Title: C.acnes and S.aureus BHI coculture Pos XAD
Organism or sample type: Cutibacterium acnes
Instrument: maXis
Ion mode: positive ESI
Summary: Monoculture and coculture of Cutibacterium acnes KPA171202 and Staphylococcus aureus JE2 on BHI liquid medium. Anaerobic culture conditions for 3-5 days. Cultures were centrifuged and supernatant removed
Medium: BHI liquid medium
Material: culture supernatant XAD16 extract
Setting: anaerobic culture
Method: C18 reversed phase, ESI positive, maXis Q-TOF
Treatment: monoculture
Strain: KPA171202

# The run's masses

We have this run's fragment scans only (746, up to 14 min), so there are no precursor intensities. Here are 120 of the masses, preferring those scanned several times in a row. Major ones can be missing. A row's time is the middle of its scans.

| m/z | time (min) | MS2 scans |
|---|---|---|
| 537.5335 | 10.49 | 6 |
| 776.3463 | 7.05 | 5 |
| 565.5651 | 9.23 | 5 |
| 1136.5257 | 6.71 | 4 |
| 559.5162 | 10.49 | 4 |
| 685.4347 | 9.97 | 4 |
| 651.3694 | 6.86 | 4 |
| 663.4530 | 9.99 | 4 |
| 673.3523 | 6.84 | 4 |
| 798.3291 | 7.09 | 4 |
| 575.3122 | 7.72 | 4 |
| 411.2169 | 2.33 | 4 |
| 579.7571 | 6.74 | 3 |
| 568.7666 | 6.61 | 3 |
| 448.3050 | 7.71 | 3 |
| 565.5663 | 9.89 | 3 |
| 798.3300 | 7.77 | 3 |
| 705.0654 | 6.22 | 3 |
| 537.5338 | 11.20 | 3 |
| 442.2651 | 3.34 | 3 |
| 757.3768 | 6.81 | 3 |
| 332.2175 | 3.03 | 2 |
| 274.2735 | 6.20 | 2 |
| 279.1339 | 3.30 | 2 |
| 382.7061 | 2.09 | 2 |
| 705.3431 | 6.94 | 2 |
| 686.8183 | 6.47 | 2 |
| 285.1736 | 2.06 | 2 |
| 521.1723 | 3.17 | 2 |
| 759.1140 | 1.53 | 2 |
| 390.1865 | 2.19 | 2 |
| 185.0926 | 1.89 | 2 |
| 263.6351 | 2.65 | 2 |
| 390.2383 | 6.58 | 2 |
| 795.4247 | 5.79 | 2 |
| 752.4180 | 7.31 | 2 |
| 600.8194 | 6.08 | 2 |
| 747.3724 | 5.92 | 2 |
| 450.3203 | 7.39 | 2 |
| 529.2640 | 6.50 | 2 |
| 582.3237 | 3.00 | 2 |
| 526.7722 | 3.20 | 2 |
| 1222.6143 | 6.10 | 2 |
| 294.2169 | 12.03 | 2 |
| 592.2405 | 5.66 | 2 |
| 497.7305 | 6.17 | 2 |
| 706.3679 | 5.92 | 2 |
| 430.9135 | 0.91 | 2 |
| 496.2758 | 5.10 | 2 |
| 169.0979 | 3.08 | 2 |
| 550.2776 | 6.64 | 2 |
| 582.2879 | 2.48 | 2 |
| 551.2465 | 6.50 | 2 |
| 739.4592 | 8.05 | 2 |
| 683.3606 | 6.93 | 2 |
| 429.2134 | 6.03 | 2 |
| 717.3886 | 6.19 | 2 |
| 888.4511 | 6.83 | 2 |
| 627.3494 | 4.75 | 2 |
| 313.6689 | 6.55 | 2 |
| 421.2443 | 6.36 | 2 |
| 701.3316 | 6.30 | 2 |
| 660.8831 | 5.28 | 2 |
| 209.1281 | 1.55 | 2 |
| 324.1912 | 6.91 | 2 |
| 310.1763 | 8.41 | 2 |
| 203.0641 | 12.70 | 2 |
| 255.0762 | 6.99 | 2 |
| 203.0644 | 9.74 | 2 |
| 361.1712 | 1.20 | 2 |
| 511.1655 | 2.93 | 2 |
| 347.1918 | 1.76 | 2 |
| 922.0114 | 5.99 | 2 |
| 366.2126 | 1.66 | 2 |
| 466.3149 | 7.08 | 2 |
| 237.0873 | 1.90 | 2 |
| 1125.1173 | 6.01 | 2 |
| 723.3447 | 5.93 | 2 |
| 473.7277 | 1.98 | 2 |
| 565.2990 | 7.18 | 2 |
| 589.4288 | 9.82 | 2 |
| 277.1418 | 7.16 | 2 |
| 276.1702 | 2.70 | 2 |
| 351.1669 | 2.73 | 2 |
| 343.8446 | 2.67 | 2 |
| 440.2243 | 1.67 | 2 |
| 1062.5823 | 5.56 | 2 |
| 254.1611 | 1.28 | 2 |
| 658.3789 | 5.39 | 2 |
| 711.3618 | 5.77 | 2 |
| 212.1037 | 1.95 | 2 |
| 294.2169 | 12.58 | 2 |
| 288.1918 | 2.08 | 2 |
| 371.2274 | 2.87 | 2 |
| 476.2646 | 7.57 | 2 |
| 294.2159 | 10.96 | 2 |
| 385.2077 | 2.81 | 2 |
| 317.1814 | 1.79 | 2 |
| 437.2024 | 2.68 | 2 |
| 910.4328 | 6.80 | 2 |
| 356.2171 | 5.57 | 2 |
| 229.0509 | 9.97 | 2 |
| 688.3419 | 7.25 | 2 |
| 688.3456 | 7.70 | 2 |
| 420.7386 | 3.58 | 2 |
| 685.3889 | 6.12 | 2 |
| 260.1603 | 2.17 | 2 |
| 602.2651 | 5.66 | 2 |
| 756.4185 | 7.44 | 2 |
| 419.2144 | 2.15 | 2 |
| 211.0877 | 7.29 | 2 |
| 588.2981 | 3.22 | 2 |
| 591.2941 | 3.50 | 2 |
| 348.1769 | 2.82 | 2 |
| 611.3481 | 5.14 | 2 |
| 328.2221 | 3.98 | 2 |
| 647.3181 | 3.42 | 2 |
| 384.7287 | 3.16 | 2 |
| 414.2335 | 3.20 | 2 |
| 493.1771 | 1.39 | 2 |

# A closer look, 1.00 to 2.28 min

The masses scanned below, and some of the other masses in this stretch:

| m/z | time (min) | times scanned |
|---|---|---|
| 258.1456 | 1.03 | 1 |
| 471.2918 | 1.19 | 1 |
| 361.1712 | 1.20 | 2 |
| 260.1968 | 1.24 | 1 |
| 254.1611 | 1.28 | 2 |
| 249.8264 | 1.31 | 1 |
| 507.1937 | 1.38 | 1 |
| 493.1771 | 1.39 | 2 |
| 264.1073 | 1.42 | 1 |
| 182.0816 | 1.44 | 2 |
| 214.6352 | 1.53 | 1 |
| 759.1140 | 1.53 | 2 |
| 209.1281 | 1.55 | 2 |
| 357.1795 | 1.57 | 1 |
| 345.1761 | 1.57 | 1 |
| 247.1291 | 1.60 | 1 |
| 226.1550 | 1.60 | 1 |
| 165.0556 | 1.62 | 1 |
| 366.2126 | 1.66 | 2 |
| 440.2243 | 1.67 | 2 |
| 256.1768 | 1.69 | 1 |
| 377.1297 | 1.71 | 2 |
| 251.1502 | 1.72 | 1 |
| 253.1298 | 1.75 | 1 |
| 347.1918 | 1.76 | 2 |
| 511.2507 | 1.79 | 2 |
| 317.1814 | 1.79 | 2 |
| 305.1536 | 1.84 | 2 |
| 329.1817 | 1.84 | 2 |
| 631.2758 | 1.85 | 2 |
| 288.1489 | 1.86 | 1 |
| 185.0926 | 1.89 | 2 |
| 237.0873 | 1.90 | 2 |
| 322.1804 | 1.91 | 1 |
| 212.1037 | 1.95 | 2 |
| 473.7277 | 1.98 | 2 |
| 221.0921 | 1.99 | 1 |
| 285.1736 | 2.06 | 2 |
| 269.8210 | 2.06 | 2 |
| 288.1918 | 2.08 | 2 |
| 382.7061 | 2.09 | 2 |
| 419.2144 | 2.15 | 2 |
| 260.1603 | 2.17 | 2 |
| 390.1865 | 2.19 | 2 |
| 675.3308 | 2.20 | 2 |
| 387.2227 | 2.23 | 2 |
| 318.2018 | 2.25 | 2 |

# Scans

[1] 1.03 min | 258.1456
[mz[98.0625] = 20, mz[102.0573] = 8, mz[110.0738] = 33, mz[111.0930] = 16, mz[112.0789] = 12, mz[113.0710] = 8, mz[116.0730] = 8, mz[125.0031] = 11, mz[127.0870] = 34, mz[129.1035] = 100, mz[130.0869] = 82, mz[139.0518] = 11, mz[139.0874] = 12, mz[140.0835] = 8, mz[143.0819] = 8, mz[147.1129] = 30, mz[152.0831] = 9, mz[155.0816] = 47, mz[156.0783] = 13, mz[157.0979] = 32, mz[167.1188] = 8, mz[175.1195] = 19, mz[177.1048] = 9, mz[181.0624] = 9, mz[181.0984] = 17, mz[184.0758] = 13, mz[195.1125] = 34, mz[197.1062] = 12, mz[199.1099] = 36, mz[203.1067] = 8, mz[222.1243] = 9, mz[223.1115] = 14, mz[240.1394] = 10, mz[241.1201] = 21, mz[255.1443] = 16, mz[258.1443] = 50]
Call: Composition C11H20N3O4+; not identified further. Estimated probability 0.91. Class: Carboxylic acids and derivatives.
Structure candidates for C11H19N3O4 [M+H]+, most likely first:
- PyroGlu-Lys, NCCCCC(NC(=O)C1CCC(=O)N1)C(=O)O, p=0.23
- something else, p=0.77
Annotated peaks:
- 111.0930: C6H11N2+
- 113.0710: C5H9N2O+
- 127.0870: C6H11N2O+
- 129.1035: C6H13N2O+
- 130.0869: C6H12NO2+
- 139.0518: C6H7N2O2+
- 139.0874: C7H11N2O+
- 143.0819: C6H11N2O2+
- 147.1129: C6H15N2O2+
- 152.0831: C7H10N3O+
- 155.0816: C7H11N2O2+
- 157.0979: C7H13N2O2+
- 167.1188: C9H15N2O+ (C2H5NO3 lost)
- 181.0624: C8H9N2O3+
- 181.0984: C9H13N2O2+ (C2H7NO2 lost)
- 195.1125: C10H15N2O2+ (CH5NO2 lost)
- 197.1062: C10H15NO3+•
- 222.1243: C11H16N3O2+ (2 H2O lost)
- 241.1201: C11H17N2O4+ (NH3 lost)
- 258.1443: C11H20N3O4+ precursor

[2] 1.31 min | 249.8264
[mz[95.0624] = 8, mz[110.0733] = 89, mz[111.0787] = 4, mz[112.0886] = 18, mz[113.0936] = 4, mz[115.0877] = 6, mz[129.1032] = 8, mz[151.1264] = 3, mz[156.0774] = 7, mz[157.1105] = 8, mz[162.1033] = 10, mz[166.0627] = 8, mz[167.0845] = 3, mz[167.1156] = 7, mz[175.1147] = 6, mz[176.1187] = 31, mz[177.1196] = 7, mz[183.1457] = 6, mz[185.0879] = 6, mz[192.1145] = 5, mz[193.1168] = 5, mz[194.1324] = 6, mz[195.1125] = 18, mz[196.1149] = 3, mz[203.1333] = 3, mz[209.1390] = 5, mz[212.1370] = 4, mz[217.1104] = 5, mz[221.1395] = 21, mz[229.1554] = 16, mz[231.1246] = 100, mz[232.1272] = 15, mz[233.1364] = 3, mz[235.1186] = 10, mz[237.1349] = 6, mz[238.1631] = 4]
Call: No formula scored well. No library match.

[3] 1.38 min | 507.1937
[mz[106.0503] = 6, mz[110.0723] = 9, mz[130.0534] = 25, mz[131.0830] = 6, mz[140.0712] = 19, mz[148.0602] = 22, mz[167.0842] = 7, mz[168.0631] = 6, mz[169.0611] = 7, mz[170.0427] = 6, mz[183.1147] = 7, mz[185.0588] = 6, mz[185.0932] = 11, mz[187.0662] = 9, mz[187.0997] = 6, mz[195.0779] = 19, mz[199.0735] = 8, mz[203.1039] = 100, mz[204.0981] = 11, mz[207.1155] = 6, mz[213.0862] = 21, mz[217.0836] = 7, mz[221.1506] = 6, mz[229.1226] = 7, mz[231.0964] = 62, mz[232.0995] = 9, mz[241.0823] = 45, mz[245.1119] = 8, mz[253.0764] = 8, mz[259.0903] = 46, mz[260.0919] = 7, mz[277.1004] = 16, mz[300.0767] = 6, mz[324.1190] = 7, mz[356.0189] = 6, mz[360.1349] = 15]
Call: Ion C19H31N4O12+, likely [M+H]+ of C19H30N4O12; structure open. Estimated probability 0.85.
Structure candidates for C19H30N4O12 [M+H]+, most likely first:
- CC(O)C(N)C(=O)NC(CCC(=O)O)C(=O)NC(CCC(=O)O)C(=O)NC(CCC(=O)O)C(=O)O (in silico), p=0.13
- something else, p=0.87
Annotated peaks:
- 106.0503: C3H8NO3+
- 110.0723: C5H8N3+
- 130.0534: C8H6N2+•
- 131.0830: C5H11N2O2+
- 140.0712: C7H10NO2+
- 148.0602: C5H10NO4+
- 168.0631: C3H10N3O5+
- 169.0611: C7H9N2O3+
- 185.0932: C8H13N2O3+
- 195.0779: C9H11N2O3+
- 203.1039: C8H15N2O4+
- 204.0981: C7H14N3O4+
- 217.0836: C8H13N2O5+
- 221.1506: C9H21N2O4+
- 229.1226: C15H17O2+
- 241.0823: C10H13N2O5+
- 259.0903: C5H15N4O8+
- 277.1004: C5H17N4O9+
- 324.1190: C14H18N3O6+
- 360.1349: C18H20N2O6+•

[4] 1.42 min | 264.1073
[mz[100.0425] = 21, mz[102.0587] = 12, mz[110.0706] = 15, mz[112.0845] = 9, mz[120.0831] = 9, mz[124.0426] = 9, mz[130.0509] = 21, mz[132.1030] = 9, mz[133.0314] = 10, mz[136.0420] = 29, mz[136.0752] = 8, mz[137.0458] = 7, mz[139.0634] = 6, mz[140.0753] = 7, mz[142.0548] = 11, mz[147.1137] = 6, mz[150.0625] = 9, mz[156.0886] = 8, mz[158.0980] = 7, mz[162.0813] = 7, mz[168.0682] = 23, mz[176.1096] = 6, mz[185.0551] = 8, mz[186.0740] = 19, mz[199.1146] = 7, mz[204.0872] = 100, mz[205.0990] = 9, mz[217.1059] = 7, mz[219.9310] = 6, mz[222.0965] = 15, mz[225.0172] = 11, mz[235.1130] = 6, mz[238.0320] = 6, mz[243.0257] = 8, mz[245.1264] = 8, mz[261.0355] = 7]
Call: Composition C10H18NO7+; not identified further. This scan alone may not settle the call.

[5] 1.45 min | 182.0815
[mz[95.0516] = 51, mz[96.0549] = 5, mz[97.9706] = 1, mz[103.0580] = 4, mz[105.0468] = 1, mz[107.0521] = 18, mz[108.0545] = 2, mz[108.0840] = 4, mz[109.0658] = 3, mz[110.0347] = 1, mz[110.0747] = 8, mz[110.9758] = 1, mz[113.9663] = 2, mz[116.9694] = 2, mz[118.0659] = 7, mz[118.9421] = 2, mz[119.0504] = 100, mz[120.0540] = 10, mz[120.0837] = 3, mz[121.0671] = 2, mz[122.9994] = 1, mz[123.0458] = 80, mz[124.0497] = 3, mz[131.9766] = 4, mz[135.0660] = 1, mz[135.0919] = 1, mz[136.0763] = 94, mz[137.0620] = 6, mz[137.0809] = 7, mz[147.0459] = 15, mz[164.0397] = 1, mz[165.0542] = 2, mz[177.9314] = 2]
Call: Best ion formula, uncertain: C9H12NO3+. This ion alone may not settle the call. Estimated probability 0.88.
Annotated peaks:
- 119.0504: C8H7O+ (CH5NO2 lost)

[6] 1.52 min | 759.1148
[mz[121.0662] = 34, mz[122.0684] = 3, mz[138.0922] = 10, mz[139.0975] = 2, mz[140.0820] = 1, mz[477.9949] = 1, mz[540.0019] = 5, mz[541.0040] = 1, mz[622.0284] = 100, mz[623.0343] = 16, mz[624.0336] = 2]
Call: Fragments with one fitting formula: 138.0922 C8H12NO+, 121.0662 C8H9O+. No formula scored well. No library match.

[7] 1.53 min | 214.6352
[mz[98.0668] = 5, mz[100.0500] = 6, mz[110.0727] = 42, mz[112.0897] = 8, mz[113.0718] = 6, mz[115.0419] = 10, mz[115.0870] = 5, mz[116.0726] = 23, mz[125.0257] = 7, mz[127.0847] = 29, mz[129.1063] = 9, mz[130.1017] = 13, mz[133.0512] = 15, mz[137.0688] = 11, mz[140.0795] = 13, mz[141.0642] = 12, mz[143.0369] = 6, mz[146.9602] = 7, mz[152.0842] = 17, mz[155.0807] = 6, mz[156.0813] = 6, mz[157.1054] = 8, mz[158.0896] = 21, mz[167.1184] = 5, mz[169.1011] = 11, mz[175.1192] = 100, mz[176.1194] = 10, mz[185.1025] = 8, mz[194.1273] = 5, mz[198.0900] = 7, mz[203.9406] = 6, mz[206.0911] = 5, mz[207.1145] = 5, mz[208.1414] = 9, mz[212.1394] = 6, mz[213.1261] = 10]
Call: No formula scored well. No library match.

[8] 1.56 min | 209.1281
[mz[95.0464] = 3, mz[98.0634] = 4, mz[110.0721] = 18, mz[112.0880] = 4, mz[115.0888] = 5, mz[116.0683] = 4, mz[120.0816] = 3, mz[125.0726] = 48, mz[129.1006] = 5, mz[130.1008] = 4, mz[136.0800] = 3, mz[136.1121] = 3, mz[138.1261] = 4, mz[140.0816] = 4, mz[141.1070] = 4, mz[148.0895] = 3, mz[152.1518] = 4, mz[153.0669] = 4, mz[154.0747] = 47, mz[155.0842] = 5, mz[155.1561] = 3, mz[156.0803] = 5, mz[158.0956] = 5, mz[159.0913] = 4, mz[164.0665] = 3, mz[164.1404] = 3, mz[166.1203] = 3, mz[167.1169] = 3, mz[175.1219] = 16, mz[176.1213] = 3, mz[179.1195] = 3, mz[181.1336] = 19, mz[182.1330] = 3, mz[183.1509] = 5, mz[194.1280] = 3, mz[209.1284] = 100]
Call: Best ion formula, uncertain: C11H17N2O2+. This scan alone may not settle the call.

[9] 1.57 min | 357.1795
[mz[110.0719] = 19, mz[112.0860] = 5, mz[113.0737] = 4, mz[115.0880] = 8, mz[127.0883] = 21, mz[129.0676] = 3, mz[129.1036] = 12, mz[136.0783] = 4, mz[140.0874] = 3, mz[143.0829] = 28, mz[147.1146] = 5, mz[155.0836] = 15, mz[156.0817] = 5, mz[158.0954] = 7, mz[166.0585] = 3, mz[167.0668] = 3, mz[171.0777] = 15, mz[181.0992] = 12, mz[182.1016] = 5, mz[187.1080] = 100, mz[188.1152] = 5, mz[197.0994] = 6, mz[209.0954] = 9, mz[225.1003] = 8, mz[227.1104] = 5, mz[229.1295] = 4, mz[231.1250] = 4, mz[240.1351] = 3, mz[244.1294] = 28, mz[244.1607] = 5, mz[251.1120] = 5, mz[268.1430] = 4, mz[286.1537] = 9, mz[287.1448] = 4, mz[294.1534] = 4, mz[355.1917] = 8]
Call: Fragments with one fitting formula: 129.1036 C6H13N2O+, 115.0880 C5H11N2O+. No formula scored well. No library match.

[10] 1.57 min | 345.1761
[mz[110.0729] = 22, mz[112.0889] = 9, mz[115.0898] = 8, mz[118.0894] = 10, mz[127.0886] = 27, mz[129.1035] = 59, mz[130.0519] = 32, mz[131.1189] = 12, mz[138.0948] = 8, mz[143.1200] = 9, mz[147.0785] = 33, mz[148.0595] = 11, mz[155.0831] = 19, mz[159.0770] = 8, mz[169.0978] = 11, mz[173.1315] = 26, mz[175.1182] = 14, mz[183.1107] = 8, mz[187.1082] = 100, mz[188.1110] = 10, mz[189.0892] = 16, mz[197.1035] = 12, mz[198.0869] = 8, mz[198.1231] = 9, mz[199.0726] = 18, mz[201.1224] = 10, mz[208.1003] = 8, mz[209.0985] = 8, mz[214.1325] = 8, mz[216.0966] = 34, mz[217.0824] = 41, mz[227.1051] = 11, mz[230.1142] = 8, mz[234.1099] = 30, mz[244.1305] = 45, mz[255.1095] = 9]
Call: Ion C14H25N4O6+, likely [M+H]+ of C14H24N4O6; structure open. Estimated probability 0.77.
Annotated peaks:
- 129.1035: C6H13N2O+
- 131.1189: C6H15N2O+
- 155.0831: C7H11N2O2+
- 159.0770: C6H11N2O3+
- 169.0978: C8H13N2O2+
- 187.1082: C8H15N2O3+
- 189.0892: C10H11N3O+•
- 198.0869: C8H12N3O3+
- 199.0726: C8H11N2O4+
- 217.0824: C8H13N2O5+
- 227.1051: C13H13N3O+•
- 230.1142: C9H16N3O4+
- 234.1099: C8H16N3O5+
- 244.1305: C10H18N3O4+
- 255.1095: C10H15N4O4+ (C4H10O2 lost)

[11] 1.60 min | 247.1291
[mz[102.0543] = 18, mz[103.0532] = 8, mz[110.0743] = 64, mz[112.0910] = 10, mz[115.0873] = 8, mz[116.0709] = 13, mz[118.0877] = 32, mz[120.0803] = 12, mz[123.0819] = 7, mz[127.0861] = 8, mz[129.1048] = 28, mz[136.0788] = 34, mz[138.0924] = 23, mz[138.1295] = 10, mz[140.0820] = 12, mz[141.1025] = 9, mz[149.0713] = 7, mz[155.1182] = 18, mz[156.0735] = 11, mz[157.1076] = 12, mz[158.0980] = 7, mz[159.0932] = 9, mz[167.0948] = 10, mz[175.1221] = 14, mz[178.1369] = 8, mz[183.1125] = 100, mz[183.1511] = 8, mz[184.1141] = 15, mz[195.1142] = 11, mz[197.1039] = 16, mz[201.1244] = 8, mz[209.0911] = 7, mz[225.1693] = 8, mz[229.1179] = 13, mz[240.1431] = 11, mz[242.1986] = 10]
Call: Mass differences fit C5H7NO3 to 118.0877. Fragments with one fitting formula: 158.0980 C11H12N+, 140.0820 C6H10N3O+, 138.0924 C8H12NO+, 118.0877 C5H12NO2+, 116.0709 C5H10NO2+, 115.0873 C5H11N2O+. No formula scored well. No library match.

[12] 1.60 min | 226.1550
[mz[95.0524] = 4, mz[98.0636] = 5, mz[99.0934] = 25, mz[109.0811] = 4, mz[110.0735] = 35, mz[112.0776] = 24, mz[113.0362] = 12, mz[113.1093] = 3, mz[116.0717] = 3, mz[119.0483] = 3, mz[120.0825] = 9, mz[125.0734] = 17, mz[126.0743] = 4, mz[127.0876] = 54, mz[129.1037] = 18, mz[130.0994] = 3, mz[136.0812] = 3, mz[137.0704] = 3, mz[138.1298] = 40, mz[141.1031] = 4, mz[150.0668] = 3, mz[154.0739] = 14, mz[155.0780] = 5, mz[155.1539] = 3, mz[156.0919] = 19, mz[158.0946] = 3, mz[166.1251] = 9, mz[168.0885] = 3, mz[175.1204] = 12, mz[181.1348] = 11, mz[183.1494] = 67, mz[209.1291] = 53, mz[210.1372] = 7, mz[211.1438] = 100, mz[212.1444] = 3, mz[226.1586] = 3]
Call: Best ion formula, uncertain: C11H20N3O2+. Estimated probability 0.85.
Annotated peaks:
- 127.0876: C6H11N2O+ (C5H9NO lost)
- 129.1037: C6H13N2O+ (C5H7NO lost)
- 154.0739: C7H10N2O2+•
- 181.1348: C10H17N2O+ (CH3NO lost)
- 183.1494: C10H19N2O+ (HNCO lost)
- 209.1291: C11H17N2O2+ (NH3 lost)
- 226.1586: C11H20N3O2+ precursor

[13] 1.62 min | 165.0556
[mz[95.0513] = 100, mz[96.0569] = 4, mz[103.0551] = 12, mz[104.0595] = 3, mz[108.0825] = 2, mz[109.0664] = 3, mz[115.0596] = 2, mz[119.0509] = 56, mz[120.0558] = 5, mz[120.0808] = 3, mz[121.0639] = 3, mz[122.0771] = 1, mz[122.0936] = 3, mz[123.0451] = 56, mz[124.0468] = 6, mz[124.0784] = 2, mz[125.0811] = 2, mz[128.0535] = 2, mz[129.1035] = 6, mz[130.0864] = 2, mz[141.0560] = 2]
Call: Mass differences fit C2H2O to 123.0451, CH2O2 to 119.0509. Fragments with one fitting formula: 123.0451 C7H7O2+, 103.0551 C8H7+. No formula scored well. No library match.

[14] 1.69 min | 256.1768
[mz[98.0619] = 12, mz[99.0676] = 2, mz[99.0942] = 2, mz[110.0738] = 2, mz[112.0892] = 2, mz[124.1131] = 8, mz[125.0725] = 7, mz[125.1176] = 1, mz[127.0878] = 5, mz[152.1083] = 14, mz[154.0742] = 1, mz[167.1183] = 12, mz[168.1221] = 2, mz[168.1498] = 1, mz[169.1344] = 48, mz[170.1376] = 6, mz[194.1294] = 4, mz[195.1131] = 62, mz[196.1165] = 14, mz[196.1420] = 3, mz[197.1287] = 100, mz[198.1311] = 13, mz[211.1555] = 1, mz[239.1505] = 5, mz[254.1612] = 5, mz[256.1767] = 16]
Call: Best ion formula, uncertain: C11H22N5O2+. Estimated probability 0.67. Class: Carboxylic acids and derivatives.
Structure candidates for C11H21N5O2 [M+H]+, most likely first:
- CC(C)C1NC(=O)C(CCCNC(=N)N)NC1=O (in silico), p=0.16
- something else, p=0.84
Annotated peaks:
- 124.1131: C8H14N+
- 127.0878: C6H11N2O+
- 152.1083: C9H14NO+
- 167.1183: C9H15N2O+ (C2H7N3O lost)
- 169.1344: C9H17N2O+ (C2H5N3O lost)
- 195.1131: C10H15N2O2+ (CH7N3 lost)
- 197.1287: C10H17N2O2+ (CH5N3 lost)
- 239.1505: C11H19N4O2+ (NH3 lost)
- 256.1767: C11H22N5O2+ precursor

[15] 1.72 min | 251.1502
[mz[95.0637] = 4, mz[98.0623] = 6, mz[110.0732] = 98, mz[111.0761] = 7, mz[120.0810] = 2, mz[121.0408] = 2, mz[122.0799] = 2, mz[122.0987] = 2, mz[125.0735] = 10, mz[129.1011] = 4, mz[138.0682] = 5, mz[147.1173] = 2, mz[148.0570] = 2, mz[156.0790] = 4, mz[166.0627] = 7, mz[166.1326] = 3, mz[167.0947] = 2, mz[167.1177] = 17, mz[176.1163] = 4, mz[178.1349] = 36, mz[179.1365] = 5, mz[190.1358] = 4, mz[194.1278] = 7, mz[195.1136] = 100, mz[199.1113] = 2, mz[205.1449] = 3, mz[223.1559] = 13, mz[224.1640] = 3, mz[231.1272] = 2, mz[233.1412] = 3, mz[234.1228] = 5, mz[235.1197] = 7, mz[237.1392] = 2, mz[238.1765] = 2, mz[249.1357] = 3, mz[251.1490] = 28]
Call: Ion C12H19N4O2+, likely [M+H]+ of C12H18N4O2; structure open. Estimated probability 0.85.
Structure candidates for C12H18N4O2 [M+H]+, most likely first:
- Cyclo(histidyl-leucyl), CC(C)CC1NC(=O)C(Cc2cnc[nH]2)NC1=O, p=0.37
- something else, p=0.63
Annotated peaks:
- 166.0627: C7H8N3O2+ (C5H11N lost)
- 167.1177: C9H15N2O+ (C3H4N2O lost)
- 178.1349: C10H16N3+ (C2H3NO2 lost)
- 195.1136: C10H15N2O2+ (C2H4N2 lost)
- 223.1559: C11H19N4O+ (CO lost)
- 235.1197: C11H15N4O2+ (CH4 lost)
- 251.1490: C12H19N4O2+ precursor

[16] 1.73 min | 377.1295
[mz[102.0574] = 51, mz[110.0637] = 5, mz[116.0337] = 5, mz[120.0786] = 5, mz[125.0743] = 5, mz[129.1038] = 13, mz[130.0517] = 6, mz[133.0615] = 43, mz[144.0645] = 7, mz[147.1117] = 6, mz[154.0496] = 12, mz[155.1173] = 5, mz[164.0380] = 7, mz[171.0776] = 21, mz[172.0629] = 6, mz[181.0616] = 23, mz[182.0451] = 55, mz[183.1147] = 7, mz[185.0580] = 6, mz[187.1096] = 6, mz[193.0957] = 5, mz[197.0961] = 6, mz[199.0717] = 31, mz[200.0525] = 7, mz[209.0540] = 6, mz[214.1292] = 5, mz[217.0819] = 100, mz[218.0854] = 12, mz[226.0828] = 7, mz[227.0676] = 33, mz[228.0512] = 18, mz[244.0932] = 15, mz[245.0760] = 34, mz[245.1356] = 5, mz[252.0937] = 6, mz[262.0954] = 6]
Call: [M+H]+ of C13H20N4O9; a weak lead is Asp-Glu-Asn, NC(=O)CC(NC(=O)C(CCC(=O)O)NC(=O)C(N)CC(=O)O)C(=O)O or something close to it. Estimated probability 0.63.
Annotated peaks:
- 133.0615: C4H9N2O3+
- 154.0496: C7H8NO3+
- 171.0776: C7H11N2O3+
- 181.0616: C8H9N2O3+
- 182.0451: C8H8NO4+
- 187.1096: C8H15N2O3+
- 199.0717: C8H11N2O4+
- 200.0525: C3H10N3O7+
- 217.0819: C8H13N2O5+
- 226.0828: C9H12N3O4+
- 227.0676: C9H11N2O5+
- 228.0512: C9H10NO6+
- 244.0932: C9H14N3O5+

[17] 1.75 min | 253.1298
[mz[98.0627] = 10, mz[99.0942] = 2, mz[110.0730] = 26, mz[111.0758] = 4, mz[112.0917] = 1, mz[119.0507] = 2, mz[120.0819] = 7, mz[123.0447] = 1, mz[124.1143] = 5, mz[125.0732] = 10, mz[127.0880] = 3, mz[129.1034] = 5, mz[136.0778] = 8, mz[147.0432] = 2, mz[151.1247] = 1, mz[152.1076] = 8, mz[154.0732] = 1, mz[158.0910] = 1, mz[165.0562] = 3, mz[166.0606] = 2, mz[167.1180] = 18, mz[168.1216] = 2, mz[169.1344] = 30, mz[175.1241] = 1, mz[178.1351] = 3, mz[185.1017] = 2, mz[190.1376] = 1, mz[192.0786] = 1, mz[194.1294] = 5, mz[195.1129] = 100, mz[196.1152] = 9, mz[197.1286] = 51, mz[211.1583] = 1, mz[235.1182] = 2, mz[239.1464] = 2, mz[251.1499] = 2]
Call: [M+H]+ of C11H16N4O3; a weak lead is Pro-His, O=C(O)C(Cc1cnc[nH]1)NC(=O)C1CCCN1 or something close to it. Estimated probability 0.51. Class: Carboxylic acids and derivatives.
Structure candidates for C11H16N4O3 [M+H]+, most likely first:
- Pro-His, O=C(O)C(Cc1cnc[nH]1)NC(=O)C1CCCN1, p=0.39
- Histidylproline, NC(Cc1c[nH]cn1)C(=O)N1CCCC1C(=O)O, p=0.06
- something else, p=0.55
Annotated peaks:
- 120.0819: C8H10N+
- 129.1034: C6H13N2O+
- 152.1076: C9H14NO+
- 167.1180: C9H15N2O+ (C2H2N2O2 lost)
- 169.1344: C9H17N2O+ (C2N2O2 lost)
- 194.1294: C10H16N3O+ (CHNO2 lost)
- 195.1129: C10H15N2O2+ (CH2N2O lost)
- 197.1286: C10H17N2O2+ (CN2O lost)

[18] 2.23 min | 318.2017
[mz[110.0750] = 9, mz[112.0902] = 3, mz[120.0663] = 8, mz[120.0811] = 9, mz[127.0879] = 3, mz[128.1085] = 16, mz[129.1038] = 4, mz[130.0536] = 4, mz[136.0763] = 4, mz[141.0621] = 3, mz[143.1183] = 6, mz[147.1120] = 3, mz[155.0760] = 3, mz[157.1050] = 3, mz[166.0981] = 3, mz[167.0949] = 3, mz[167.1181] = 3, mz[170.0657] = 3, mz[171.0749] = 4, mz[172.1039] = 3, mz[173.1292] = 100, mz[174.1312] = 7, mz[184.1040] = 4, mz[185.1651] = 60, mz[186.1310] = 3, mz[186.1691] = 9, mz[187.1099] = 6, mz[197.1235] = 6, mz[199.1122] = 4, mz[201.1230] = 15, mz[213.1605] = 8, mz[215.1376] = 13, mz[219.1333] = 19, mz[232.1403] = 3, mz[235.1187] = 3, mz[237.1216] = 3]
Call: Ion C14H28N3O5+, likely [M+H]+ of C14H27N3O5; structure open. Estimated probability 0.95.
Annotated peaks:
- 120.0663: C4H10NO3+
- 120.0811: C8H10N+
- 128.1085: C7H14NO+
- 129.1038: C6H13N2O+
- 136.0763: C8H10NO+
- 143.1183: C7H15N2O+
- 173.1292: C8H17N2O2+
- 185.1651: C10H21N2O+
- 201.1230: C9H17N2O3+
- 213.1605: C11H21N2O2+

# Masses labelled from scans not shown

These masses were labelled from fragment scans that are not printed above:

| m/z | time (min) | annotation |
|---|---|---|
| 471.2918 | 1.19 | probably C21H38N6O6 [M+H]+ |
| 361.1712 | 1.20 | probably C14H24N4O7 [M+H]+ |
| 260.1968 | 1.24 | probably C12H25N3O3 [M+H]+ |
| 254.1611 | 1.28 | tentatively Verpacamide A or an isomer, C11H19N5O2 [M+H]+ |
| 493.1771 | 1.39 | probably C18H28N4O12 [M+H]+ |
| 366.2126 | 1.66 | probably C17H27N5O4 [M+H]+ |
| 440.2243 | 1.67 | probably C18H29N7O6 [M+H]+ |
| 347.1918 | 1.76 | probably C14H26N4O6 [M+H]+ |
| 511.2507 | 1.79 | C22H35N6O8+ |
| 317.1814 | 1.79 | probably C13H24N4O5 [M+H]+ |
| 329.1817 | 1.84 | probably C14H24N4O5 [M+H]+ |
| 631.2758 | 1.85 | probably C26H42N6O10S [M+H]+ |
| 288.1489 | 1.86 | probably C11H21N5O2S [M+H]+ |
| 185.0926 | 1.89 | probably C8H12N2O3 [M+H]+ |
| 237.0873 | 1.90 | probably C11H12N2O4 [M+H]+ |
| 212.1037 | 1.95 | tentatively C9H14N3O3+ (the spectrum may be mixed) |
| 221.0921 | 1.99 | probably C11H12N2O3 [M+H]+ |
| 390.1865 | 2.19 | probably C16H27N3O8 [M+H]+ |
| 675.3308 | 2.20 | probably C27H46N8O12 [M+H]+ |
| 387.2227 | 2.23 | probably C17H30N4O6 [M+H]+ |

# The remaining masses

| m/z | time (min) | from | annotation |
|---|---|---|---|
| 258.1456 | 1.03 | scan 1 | C11H20N3O4+ |
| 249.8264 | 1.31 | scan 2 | no label |
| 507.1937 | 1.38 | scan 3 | probably C19H30N4O12 [M+H]+ |
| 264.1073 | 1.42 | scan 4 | probably C10H18NO7+ |
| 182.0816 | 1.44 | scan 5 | tentatively C9H12NO3+ |
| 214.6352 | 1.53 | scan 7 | no label |
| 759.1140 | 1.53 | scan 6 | no label |
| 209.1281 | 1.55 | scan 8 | tentatively C11H17N2O2+ |
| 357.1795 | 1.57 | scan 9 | no label |
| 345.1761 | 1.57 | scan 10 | probably C14H24N4O6 [M+H]+ |
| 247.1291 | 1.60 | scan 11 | no label |
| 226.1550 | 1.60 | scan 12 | tentatively C11H20N3O2+ |
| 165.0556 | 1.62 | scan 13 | no label |
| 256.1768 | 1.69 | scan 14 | tentatively C11H22N5O2+ |
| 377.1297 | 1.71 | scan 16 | tentatively Asp-Glu-Asn or an isomer, C13H20N4O9 [M+H]+ |
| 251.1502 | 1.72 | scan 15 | probably C12H18N4O2 [M+H]+ |
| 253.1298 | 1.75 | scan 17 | tentatively Pro-His or an isomer, C11H16N4O3 [M+H]+ |
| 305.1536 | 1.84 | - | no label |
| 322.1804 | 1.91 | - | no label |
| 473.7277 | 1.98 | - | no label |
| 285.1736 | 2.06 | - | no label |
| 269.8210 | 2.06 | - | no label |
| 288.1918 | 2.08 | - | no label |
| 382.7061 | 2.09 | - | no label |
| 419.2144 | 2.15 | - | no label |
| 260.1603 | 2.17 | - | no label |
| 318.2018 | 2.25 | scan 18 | probably C14H27N3O5 [M+H]+ |